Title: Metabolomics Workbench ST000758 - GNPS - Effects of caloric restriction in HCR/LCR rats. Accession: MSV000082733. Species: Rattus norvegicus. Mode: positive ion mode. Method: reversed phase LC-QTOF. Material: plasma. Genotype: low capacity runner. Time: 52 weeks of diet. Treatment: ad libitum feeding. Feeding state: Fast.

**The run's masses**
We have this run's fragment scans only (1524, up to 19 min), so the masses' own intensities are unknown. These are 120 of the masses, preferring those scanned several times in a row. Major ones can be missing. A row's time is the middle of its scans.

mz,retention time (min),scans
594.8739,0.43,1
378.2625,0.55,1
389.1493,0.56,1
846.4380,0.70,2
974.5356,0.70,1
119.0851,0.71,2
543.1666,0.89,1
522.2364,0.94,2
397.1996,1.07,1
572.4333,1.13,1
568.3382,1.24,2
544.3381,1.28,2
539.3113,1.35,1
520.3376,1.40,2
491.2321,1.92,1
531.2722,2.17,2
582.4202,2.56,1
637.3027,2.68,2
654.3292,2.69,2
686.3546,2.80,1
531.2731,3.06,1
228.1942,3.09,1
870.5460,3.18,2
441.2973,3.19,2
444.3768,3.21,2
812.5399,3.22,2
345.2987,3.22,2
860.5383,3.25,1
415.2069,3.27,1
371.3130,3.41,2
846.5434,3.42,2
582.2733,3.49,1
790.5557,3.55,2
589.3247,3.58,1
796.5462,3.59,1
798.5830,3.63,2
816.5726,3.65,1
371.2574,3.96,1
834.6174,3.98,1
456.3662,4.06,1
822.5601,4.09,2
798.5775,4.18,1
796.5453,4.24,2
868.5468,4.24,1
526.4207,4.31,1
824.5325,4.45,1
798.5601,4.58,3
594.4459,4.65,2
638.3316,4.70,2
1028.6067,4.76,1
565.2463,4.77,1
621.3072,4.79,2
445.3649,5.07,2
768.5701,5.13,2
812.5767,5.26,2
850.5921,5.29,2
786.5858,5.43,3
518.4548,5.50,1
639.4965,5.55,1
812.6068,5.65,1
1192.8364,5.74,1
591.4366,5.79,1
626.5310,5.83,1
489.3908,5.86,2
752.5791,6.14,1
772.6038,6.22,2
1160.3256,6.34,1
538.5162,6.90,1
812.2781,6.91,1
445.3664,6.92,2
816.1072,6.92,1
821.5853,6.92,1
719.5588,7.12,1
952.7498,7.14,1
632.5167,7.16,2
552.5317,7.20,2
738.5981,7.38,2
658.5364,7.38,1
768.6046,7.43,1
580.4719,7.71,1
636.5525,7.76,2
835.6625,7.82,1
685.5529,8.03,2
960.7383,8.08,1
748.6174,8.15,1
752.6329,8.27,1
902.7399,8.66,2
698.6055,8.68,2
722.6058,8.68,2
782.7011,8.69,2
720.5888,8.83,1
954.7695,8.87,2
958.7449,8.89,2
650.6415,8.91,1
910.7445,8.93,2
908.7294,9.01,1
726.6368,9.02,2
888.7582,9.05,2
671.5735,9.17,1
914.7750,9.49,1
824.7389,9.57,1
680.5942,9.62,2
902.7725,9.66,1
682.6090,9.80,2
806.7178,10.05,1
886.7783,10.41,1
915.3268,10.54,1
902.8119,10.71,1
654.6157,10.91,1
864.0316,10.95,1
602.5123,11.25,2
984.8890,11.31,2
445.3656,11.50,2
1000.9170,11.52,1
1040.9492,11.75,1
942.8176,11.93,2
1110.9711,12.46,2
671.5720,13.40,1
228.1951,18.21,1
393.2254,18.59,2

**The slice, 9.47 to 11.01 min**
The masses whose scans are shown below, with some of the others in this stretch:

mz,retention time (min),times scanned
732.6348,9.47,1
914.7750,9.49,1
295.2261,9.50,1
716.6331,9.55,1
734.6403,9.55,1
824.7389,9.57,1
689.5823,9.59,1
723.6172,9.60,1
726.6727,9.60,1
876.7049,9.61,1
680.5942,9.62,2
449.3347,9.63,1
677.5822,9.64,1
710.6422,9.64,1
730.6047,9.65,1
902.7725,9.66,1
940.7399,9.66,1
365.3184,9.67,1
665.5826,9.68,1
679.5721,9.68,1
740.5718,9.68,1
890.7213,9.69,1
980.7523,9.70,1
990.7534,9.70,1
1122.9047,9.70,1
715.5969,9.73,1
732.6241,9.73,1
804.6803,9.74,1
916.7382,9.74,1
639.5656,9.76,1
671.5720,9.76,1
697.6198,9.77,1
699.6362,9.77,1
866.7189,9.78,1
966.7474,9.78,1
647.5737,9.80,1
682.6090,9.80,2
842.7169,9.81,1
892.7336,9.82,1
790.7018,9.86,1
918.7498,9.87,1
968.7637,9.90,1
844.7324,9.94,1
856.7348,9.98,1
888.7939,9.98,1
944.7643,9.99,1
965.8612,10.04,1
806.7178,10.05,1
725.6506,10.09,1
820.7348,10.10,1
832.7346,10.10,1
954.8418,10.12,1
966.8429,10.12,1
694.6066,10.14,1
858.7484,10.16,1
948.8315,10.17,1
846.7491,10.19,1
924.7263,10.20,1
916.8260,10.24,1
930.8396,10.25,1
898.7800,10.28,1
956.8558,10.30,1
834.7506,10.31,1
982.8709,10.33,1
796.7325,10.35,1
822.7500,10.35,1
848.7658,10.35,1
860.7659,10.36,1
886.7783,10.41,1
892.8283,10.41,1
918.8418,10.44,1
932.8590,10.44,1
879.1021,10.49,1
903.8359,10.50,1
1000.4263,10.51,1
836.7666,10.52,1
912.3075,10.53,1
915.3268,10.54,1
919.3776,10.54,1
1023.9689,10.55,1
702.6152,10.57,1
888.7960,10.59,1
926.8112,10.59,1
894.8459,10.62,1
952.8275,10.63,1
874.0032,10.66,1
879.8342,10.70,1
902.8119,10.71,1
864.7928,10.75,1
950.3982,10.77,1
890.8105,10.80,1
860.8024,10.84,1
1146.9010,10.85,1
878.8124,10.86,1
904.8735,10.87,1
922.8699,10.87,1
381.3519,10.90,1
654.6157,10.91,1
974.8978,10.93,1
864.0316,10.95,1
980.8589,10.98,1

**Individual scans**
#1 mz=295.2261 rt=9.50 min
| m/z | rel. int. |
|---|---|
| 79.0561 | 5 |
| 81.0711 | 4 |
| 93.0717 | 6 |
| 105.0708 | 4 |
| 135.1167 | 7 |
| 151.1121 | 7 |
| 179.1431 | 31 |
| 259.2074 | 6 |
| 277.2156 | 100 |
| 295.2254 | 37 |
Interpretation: The ion is C18H31O3+. Estimated probability 1.00.
Peak assignments: 105.0708 C8H9+; 135.1167 C10H15+; 151.1121 C10H15O+; 179.1431 C12H19O+; 259.2074 C18H27O+; 277.2156 C18H29O2+; 295.2254 C18H31O3+ precursor

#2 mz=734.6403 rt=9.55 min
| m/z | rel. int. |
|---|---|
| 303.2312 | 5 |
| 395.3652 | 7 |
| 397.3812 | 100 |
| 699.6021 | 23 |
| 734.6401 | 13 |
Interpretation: Likely formula C49H80O3 ([M+NH4]+, ion C49H84NO3+). Estimated probability 0.96.
Peak assignments: 303.2312 C20H31O2+; 395.3652 C29H47+; 397.3812 C29H49+; 734.6401 C49H84NO3+ precursor
Possible structures for C49H80O3 [M+NH4]+ (probability): CCCCCC=CCC=CCC=CC=CC(O)CCCC(=O)OC1CCC2(C)C(=CCC3C2CCC2(C)C(C(C)CCC(CC)C(C)C)CCC32)C1 (in silico), p=0.06; CCCCCC(O)C=CC=CCC=CCC=CCCCC(=O)OC1CCC2(C)C(=CCC3C2CCC2(C)C(C(C)CCC(CC)C(C)C)CCC32)C1 (in silico), p=0.04; other, p=0.90

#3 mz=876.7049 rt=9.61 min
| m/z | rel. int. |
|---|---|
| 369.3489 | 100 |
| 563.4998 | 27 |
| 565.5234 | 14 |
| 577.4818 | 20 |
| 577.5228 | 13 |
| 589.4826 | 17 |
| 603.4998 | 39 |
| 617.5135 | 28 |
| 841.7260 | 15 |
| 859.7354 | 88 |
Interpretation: Tentative composition C56H94NO6+. Estimated probability 0.81.
Peak assignments: 369.3489 C27H45+; 563.4998 C36H67O4+; 577.4818 C36H65O5+; 589.4826 C37H65O5+; 603.4998 C38H67O5+; 617.5135 C39H69O5+

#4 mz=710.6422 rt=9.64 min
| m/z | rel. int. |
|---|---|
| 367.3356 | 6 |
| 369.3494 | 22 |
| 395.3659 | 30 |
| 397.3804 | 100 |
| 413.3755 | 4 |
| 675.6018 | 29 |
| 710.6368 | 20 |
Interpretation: Likely formula C47H80O3 ([M+NH4]+, ion C47H84NO3+). Estimated probability 0.97.
Peak assignments: 367.3356 C27H43+; 369.3494 C27H45+; 395.3659 C29H47+; 397.3804 C29H49+; 413.3755 C29H49O+; 710.6368 C47H84NO3+ precursor
Possible structures for C47H80O3 [M+NH4]+ (probability): CCC=CCC=CCC=CCCCCCCCC(=O)OC1(O)CCCC2CCC3C4CCC(C(C)CCC(CC)C(C)C)C4(C)CCC3C21C, p=0.07; CCCCCC=CC=CC(O)CCCCCCCC(=O)OC1CCC2(C)C(=CCC3C2CCC2(C)C(C(C)CCC(CC)C(C)C)CCC32)C1 (in silico), p=0.06; CCCCCC(O)C=CC=CCCCCCCCC(=O)OC1CCC2(C)C(=CCC3C2CCC2(C)C(C(C)CCC(CC)C(C)C)CCC32)C1 (in silico), p=0.05; CCCCCC1OC1CC=CCCCCCCCC(=O)OC1CCC2(C)C(=CCC3C2CCC2(C)C(C(C)CCC(CC)C(C)C)CCC32)C1 (in silico), p=0.04; other, p=0.78

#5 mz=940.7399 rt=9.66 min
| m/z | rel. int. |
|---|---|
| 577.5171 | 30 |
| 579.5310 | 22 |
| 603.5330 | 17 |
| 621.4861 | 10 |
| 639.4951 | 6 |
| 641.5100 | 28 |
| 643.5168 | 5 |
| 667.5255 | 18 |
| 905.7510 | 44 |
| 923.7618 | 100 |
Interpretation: The ion is C61H98NO6+.

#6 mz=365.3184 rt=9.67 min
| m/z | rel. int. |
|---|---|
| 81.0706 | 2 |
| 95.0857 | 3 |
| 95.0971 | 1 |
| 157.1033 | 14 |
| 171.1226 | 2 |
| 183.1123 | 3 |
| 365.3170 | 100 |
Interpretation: Small ions: 95.0857 C7H11+, 81.0706 C6H9+.

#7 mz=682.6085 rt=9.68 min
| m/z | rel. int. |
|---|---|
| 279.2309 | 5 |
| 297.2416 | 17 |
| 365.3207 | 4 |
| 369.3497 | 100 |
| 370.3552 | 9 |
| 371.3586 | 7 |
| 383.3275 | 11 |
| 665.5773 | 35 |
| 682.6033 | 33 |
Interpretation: [M+NH4]+ of CE 18:2;O, C45H76O3. Estimated probability 0.96.
Peak assignments: 279.2309 C18H31O2+; 297.2416 C18H33O3+; 365.3207 C27H41+; 369.3497 C27H45+

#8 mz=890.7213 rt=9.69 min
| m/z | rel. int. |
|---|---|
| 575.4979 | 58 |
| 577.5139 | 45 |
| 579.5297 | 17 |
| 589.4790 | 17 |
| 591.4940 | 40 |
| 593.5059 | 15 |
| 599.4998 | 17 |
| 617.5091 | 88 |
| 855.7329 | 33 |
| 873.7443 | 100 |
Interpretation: The ion is C57H96NO6+. This scan alone may not settle the call.

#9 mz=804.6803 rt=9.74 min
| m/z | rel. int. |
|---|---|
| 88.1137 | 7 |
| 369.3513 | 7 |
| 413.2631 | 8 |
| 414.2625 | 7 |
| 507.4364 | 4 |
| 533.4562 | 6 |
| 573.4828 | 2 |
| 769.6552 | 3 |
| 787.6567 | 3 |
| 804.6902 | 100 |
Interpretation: Mass differences fit NH3 to 787.6567.

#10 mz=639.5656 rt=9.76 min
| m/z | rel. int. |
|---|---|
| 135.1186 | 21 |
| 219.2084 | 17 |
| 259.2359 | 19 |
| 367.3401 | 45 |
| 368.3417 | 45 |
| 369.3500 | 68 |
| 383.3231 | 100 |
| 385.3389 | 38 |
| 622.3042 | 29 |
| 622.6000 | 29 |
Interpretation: Tentative composition C43H75O3+. Another ion of the same compound would help confirm this.

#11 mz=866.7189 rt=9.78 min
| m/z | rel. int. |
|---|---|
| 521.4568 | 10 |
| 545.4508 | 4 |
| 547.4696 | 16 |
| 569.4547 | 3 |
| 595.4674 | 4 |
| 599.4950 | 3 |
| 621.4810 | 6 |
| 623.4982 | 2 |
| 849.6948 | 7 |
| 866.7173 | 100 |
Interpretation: Level 3: TG 52:7 | C55H92O6 | [M+NH4]+.
Peak assignments: 521.4568 C33H61O4+; 547.4696 C35H63O4+; 569.4547 C37H61O4+; 599.4950 C38H65NO4+•; 849.6948 C55H93O6+; 866.7173 C55H96NO6+ precursor

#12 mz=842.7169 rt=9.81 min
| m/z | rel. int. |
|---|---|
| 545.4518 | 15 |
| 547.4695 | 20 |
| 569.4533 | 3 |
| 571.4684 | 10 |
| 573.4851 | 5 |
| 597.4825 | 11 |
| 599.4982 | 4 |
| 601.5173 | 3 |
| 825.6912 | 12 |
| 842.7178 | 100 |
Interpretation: Lipid: TG 50:5 (C53H92O6, [M+NH4]+). Sum composition; the individual chains are not resolved.
Peak assignments: 547.4695 C35H63O4+; 569.4533 C37H61O4+; 571.4684 C37H63O4+; 573.4851 C37H65O4+; 601.5173 C39H69O4+; 825.6912 C53H93O6+; 842.7178 C53H96NO6+ precursor

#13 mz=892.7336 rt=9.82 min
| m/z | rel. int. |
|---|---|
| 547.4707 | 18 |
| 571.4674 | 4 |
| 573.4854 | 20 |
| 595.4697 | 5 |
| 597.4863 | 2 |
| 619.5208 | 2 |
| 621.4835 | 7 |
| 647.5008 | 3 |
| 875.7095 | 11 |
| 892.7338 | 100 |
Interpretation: Lipid: TG 54:8 (C57H94O6, [M+NH4]+).
Peak assignments: 547.4707 C35H63O4+; 573.4854 C37H65O4+; 595.4697 C39H63O4+; 597.4863 C39H65O4+; 619.5208 C38H69NO5+•; 621.4835 C41H65O4+; 647.5008 C43H67O4+; 875.7095 C57H95O6+; 892.7338 C57H98NO6+ precursor

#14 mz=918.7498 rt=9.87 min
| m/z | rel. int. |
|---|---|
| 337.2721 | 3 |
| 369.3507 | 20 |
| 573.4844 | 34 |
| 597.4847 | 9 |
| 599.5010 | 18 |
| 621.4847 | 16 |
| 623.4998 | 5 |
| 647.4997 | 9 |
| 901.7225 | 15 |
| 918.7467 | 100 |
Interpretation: [M+NH4]+ of TG 56:9, C59H96O6 (rule-based lipid annotation).
Peak assignments: 337.2721 C21H37O3+; 369.3507 C27H45+; 573.4844 C37H65O4+; 597.4847 C39H65O4+; 599.5010 C39H67O4+; 621.4847 C41H65O4+; 623.4998 C41H67O4+; 647.4997 C43H67O4+; 901.7225 C59H97O6+; 918.7467 C59H100NO6+ precursor

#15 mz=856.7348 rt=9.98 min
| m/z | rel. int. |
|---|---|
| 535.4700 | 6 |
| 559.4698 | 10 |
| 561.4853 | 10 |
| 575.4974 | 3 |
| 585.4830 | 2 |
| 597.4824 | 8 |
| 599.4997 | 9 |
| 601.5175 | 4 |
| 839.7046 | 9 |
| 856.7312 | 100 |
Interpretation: The ion is best explained as C54H98NO6+.
Peak assignments: 535.4700 C34H63O4+; 559.4698 C36H63O4+; 561.4853 C36H65O4+; 599.4997 C39H67O4+; 601.5175 C39H69O4+; 856.7312 C54H98NO6+ precursor

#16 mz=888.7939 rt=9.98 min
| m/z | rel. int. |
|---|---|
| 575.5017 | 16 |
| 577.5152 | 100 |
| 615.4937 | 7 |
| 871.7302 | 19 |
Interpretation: Likely formula C56H102O6 ([M+NH4]+, ion C56H106NO6+). Estimated probability 0.91.
Peak assignments: 575.5017 C37H67O4+; 577.5152 C37H69O4+

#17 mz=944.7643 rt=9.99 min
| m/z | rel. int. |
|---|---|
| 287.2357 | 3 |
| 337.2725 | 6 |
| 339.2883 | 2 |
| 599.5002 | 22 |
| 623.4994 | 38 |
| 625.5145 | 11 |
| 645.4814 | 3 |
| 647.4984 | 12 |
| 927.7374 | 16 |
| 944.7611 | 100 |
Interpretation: Level 3: TG 58:10 | C61H98O6 | [M+NH4]+. Sum composition; the individual chains are not resolved.
Peak assignments: 287.2357 C20H31O+; 337.2725 C21H37O3+; 339.2883 C21H39O3+; 599.5002 C39H67O4+; 623.4994 C41H67O4+; 625.5145 C41H69O4+; 927.7374 C61H99O6+; 944.7611 C61H102NO6+ precursor

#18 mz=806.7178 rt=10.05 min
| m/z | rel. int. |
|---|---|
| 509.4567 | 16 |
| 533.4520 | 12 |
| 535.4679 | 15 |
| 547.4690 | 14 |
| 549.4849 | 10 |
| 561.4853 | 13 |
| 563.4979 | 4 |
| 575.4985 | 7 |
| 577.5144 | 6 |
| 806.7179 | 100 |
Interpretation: Level 3: TG 47:2 | C50H92O6 | [M+NH4]+.
Peak assignments: 509.4567 C32H61O4+; 547.4690 C35H63O4+; 549.4849 C35H65O4+; 561.4853 C36H65O4+; 806.7179 C50H96NO6+ precursor

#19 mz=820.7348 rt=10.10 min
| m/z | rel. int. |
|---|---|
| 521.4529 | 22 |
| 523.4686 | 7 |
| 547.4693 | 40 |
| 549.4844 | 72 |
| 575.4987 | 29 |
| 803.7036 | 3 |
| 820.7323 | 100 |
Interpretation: Lipid: TG 48:2 (C51H94O6, [M+NH4]+).
Peak assignments: 521.4529 C33H61O4+; 523.4686 C33H63O4+; 547.4693 C35H63O4+; 549.4844 C35H65O4+; 820.7323 C51H98NO6+ precursor

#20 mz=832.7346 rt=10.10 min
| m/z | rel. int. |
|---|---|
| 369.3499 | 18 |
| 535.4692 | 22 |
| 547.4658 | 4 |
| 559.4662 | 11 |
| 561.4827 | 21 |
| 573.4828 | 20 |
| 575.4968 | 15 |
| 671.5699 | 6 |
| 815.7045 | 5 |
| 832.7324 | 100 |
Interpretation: The ion is C52H98NO6+.

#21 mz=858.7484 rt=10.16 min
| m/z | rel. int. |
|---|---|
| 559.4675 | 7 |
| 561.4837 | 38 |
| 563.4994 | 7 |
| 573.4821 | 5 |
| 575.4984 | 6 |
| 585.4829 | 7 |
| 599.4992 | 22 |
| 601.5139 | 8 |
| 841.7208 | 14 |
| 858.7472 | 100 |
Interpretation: Level 4: C54H100NO6+.
Peak assignments: 561.4837 C36H65O4+; 563.4994 C36H67O4+; 599.4992 C39H67O4+; 858.7472 C54H100NO6+ precursor

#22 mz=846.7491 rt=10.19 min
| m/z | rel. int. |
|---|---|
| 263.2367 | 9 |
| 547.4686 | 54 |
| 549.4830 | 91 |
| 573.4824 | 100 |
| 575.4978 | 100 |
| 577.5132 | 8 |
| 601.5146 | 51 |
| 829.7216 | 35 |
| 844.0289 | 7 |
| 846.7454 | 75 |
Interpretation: The ion is best explained as C53H100NO6+.
Peak assignments: 263.2367 C18H31O+; 547.4686 C35H63O4+; 601.5146 C39H69O4+; 846.7454 C53H100NO6+ precursor

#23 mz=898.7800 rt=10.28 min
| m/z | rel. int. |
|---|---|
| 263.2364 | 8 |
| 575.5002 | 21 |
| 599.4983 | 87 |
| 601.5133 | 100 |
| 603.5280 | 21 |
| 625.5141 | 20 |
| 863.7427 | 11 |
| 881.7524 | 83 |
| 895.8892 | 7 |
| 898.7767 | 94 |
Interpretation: Formula only (level 4): ion C57H104NO6+; adduct uncertain.
Peak assignments: 263.2364 C18H31O+; 575.5002 C37H67O4+; 863.7427 C57H99O5+; 898.7767 C57H104NO6+ precursor

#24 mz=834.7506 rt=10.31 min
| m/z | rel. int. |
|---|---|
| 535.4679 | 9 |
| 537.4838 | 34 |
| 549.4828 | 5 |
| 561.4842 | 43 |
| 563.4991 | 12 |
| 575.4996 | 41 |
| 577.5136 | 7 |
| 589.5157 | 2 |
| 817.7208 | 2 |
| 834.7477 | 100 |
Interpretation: Level 3: TG 49:2 | C52H96O6 | [M+NH4]+.
Peak assignments: 537.4838 C34H65O4+; 561.4842 C36H65O4+; 575.4996 C37H67O4+; 589.5157 C38H69O4+; 834.7477 C52H100NO6+ precursor

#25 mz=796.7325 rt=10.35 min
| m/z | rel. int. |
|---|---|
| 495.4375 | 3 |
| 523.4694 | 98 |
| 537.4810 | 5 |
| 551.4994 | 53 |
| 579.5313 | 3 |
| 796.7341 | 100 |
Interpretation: Lipid: TG 46:0 (C49H94O6, [M+NH4]+).
Peak assignments: 523.4694 C33H63O4+; 551.4994 C35H67O4+; 796.7341 C49H98NO6+ precursor

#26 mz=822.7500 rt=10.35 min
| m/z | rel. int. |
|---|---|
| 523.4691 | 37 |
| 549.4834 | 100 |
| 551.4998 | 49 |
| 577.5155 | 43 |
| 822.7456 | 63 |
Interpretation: [M+NH4]+ of TG 48:1, C51H96O6 (rule-based lipid annotation). Only the total of carbons and double bonds is known.
Peak assignments: 523.4691 C33H63O4+; 551.4998 C35H67O4+; 577.5155 C37H69O4+; 822.7456 C51H100NO6+ precursor

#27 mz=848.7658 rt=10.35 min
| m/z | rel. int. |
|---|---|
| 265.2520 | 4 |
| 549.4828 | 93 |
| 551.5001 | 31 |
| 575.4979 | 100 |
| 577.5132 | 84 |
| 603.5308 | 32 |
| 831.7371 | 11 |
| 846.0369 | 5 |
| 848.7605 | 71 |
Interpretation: triacylglycerol; TG 50:2; C53H98O6; [M+NH4]+.
Peak assignments: 551.5001 C35H67O4+; 603.5308 C39H71O4+; 848.7605 C53H102NO6+ precursor

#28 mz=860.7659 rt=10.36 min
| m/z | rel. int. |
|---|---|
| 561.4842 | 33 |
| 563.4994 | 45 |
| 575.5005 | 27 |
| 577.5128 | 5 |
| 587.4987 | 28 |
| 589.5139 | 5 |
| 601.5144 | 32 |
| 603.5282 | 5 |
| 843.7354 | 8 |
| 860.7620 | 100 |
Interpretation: [M+NH4]+ of TG 51:3, C54H98O6 (rule-based lipid annotation).
Peak assignments: 561.4842 C36H65O4+; 563.4994 C36H67O4+; 575.5005 C37H67O4+; 860.7620 C54H102NO6+ precursor

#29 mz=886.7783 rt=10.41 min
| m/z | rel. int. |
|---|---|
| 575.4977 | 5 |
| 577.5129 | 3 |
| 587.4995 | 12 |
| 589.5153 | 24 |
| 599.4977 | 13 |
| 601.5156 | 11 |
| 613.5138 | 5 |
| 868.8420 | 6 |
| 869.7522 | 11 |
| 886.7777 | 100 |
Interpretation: Formula only (level 4): ion C56H104NO6+; adduct uncertain.
Peak assignments: 587.4995 C38H67O4+; 589.5153 C38H69O4+; 601.5156 C39H69O4+; 886.7777 C56H104NO6+ precursor

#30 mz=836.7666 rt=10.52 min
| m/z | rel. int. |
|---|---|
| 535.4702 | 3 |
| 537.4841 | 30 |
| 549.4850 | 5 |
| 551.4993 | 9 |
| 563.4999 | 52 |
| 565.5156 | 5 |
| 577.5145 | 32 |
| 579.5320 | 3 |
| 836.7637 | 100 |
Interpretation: Lipid: TG 49:1 (C52H98O6, [M+NH4]+).
Peak assignments: 535.4702 C34H63O4+; 537.4841 C34H65O4+; 549.4850 C35H65O4+; 563.4999 C36H67O4+; 565.5156 C36H69O4+; 579.5320 C37H71O4+; 836.7637 C52H102NO6+ precursor

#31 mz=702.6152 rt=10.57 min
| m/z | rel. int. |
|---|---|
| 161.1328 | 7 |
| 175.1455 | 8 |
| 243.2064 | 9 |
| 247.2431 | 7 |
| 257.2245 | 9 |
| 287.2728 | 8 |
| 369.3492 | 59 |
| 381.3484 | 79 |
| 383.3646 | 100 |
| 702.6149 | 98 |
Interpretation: cholesteryl ester; CE 21:5; C48H76O2; [M+NH4]+.
Peak assignments: 161.1328 C12H17+; 247.2431 C18H31+; 257.2245 C19H29+; 287.2728 C21H35+; 369.3492 C27H45+; 383.3646 C28H47+; 702.6149 C48H80NO2+ precursor

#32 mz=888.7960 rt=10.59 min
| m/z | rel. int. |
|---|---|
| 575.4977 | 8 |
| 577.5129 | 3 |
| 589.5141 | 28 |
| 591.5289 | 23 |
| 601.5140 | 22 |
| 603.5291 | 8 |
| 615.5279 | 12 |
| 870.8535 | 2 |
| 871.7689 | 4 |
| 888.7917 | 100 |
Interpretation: [M+NH4]+ of TG 53:3, C56H102O6 (rule-based lipid annotation). Only the total of carbons and double bonds is known.
Peak assignments: 871.7689 C56H103O6+; 888.7917 C56H106NO6+ precursor

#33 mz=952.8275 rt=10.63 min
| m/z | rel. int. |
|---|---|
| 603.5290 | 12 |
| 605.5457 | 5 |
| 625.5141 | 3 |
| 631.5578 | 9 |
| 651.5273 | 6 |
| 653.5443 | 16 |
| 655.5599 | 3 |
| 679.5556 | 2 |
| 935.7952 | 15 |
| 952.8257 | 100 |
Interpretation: Level 4: C61H110NO6+.
Peak assignments: 631.5578 C40H73NO4+•; 679.5556 C44H73NO4+•; 952.8257 C61H110NO6+ precursor

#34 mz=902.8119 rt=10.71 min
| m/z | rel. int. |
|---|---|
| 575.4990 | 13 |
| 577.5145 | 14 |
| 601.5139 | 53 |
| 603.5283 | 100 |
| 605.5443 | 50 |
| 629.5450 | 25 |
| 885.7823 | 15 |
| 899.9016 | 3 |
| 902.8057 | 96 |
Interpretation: [M+NH4]+ of TG 54:3, C57H104O6 (rule-based lipid annotation).

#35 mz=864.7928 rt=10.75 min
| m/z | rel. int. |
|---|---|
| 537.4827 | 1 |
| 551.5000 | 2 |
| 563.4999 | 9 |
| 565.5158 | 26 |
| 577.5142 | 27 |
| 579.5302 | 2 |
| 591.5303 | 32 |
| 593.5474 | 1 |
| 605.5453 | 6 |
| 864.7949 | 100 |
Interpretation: triacylglycerol; TG 51:1; C54H102O6; [M+NH4]+.
Peak assignments: 551.5000 C35H67O4+; 563.4999 C36H67O4+; 565.5158 C36H69O4+; 591.5303 C38H71O4+; 593.5474 C38H73O4+; 864.7949 C54H106NO6+ precursor

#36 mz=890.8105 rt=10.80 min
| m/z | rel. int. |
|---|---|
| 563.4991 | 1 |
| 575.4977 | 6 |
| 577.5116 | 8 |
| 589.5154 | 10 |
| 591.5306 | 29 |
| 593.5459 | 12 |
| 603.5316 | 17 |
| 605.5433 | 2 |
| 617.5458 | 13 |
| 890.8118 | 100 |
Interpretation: [M+NH4]+ of TG 53:2, C56H104O6 (rule-based lipid annotation).
Peak assignments: 589.5154 C38H69O4+; 591.5306 C38H71O4+; 603.5316 C39H71O4+; 617.5458 C40H73O4+; 890.8118 C56H108NO6+ precursor

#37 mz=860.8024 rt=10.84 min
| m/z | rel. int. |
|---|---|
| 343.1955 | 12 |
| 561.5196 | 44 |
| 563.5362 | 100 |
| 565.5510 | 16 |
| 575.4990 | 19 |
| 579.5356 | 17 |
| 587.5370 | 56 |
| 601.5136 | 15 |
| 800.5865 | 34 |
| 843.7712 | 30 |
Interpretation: The ion is C55H106NO5+. Another ion of the same compound would help confirm this.

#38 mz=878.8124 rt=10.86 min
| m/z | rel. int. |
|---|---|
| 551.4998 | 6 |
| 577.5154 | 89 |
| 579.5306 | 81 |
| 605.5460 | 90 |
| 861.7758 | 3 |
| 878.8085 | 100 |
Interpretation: [M+NH4]+ of TG 52:1, C55H104O6 (rule-based lipid annotation).
Peak assignments: 551.4998 C35H67O4+; 577.5154 C37H69O4+; 579.5306 C37H71O4+; 605.5460 C39H73O4+; 878.8085 C55H108NO6+ precursor

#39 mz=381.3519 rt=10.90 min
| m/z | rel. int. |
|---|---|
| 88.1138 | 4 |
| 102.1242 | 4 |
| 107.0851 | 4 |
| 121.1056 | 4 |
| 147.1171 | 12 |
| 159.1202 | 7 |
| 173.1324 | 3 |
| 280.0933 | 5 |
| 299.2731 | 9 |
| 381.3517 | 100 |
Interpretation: Small ions: 173.1324 C13H17+, 147.1171 C11H15+, 107.0851 C8H11+.

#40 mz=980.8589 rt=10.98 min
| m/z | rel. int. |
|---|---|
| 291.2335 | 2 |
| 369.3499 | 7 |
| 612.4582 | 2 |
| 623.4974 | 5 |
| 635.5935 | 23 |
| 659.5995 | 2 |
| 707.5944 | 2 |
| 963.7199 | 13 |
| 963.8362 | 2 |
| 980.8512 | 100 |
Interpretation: [M+NH4]+ of TG 60:6, C63H110O6 (rule-based lipid annotation).
Peak assignments: 291.2335 C19H31O2+; 369.3499 C27H45+; 612.4582 C38H62NO5+; 635.5935 C41H79O4+; 659.5995 C43H79O4+; 707.5944 C47H79O4+; 963.8362 C63H111O6+

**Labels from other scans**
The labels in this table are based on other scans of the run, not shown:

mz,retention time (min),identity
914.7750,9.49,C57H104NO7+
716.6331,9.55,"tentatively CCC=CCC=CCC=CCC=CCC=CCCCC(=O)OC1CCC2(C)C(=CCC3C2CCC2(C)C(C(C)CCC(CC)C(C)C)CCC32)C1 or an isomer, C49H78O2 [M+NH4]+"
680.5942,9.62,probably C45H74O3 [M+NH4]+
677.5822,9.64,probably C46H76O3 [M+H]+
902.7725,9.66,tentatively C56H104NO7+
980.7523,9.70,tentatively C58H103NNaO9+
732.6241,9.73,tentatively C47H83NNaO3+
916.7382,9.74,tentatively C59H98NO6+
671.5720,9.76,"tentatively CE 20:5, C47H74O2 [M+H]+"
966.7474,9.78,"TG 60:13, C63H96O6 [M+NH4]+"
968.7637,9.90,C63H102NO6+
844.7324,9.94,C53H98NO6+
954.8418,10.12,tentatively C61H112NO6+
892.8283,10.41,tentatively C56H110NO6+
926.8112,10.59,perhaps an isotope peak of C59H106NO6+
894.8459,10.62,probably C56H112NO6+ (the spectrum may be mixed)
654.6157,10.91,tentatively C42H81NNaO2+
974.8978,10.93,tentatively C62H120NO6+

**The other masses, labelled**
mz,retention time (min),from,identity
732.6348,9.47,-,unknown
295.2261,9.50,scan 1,C18H31O3+
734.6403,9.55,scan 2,probably C49H80O3 [M+NH4]+
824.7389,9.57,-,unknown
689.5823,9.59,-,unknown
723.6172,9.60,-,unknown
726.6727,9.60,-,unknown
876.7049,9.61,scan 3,tentatively C56H94NO6+
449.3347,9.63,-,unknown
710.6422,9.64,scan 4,probably C47H80O3 [M+NH4]+
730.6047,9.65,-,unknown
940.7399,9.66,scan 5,probably C61H98NO6+
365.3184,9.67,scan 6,unknown
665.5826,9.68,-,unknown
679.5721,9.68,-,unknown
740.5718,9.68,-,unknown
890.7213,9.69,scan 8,probably C57H96NO6+
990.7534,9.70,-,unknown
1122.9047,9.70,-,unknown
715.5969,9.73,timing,probably [M+Na]+ of the molecule that gives 710.6422 (C47H80O3)
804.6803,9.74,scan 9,unknown
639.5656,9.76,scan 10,tentatively C43H75O3+
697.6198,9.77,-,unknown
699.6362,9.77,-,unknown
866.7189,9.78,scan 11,"TG 52:7, C55H92O6 [M+NH4]+"
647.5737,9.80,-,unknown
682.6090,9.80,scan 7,"CE 18:2;O, C45H76O3 [M+NH4]+"
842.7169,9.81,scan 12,"TG 50:5, C53H92O6 [M+NH4]+"
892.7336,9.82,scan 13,"TG 54:8, C57H94O6 [M+NH4]+"
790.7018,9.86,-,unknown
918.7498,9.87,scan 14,"TG 56:9, C59H96O6 [M+NH4]+"
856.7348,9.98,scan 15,C54H98NO6+
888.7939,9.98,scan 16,probably C56H102O6 [M+NH4]+
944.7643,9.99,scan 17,"TG 58:10, C61H98O6 [M+NH4]+"
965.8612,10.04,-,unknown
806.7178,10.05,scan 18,"TG 47:2, C50H92O6 [M+NH4]+"
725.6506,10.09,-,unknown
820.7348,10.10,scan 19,"TG 48:2, C51H94O6 [M+NH4]+"
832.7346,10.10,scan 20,probably C52H98NO6+
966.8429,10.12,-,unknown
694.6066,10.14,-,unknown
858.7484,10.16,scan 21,C54H100NO6+
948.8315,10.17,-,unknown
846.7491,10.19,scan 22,C53H100NO6+
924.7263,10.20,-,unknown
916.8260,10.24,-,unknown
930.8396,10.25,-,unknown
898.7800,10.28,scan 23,C57H104NO6+
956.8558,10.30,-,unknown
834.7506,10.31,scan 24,"TG 49:2, C52H96O6 [M+NH4]+"
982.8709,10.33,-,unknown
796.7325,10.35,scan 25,"TG 46:0, C49H94O6 [M+NH4]+"
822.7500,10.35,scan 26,"TG 48:1, C51H96O6 [M+NH4]+"
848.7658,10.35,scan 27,"TG 50:2, C53H98O6 [M+NH4]+"
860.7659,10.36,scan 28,"TG 51:3, C54H98O6 [M+NH4]+"
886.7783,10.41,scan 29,C56H104NO6+
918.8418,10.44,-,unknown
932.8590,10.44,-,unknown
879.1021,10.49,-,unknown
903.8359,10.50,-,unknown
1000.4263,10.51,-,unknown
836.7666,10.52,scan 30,"TG 49:1, C52H98O6 [M+NH4]+"
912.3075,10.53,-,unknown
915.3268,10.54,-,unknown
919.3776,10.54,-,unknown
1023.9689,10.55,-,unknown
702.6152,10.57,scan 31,"CE 21:5, C48H76O2 [M+NH4]+"
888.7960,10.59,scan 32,"TG 53:3, C56H102O6 [M+NH4]+"
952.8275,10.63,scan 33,C61H110NO6+
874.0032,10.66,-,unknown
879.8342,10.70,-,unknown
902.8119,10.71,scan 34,"TG 54:3, C57H104O6 [M+NH4]+"
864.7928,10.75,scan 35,"TG 51:1, C54H102O6 [M+NH4]+"
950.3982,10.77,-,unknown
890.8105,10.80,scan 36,"TG 53:2, C56H104O6 [M+NH4]+"
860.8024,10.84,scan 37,probably C55H106NO5+
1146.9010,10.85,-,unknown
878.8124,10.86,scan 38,"TG 52:1, C55H104O6 [M+NH4]+"
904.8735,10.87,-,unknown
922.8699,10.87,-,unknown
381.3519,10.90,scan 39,unknown
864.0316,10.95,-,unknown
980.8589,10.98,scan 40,"TG 60:6, C63H110O6 [M+NH4]+"

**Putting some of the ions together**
- At 9.64 min, 2 masses probably come from one molecule, C47H80O3: 710.6422 [M+NH4]+ and 715.5969 [M+Na]+.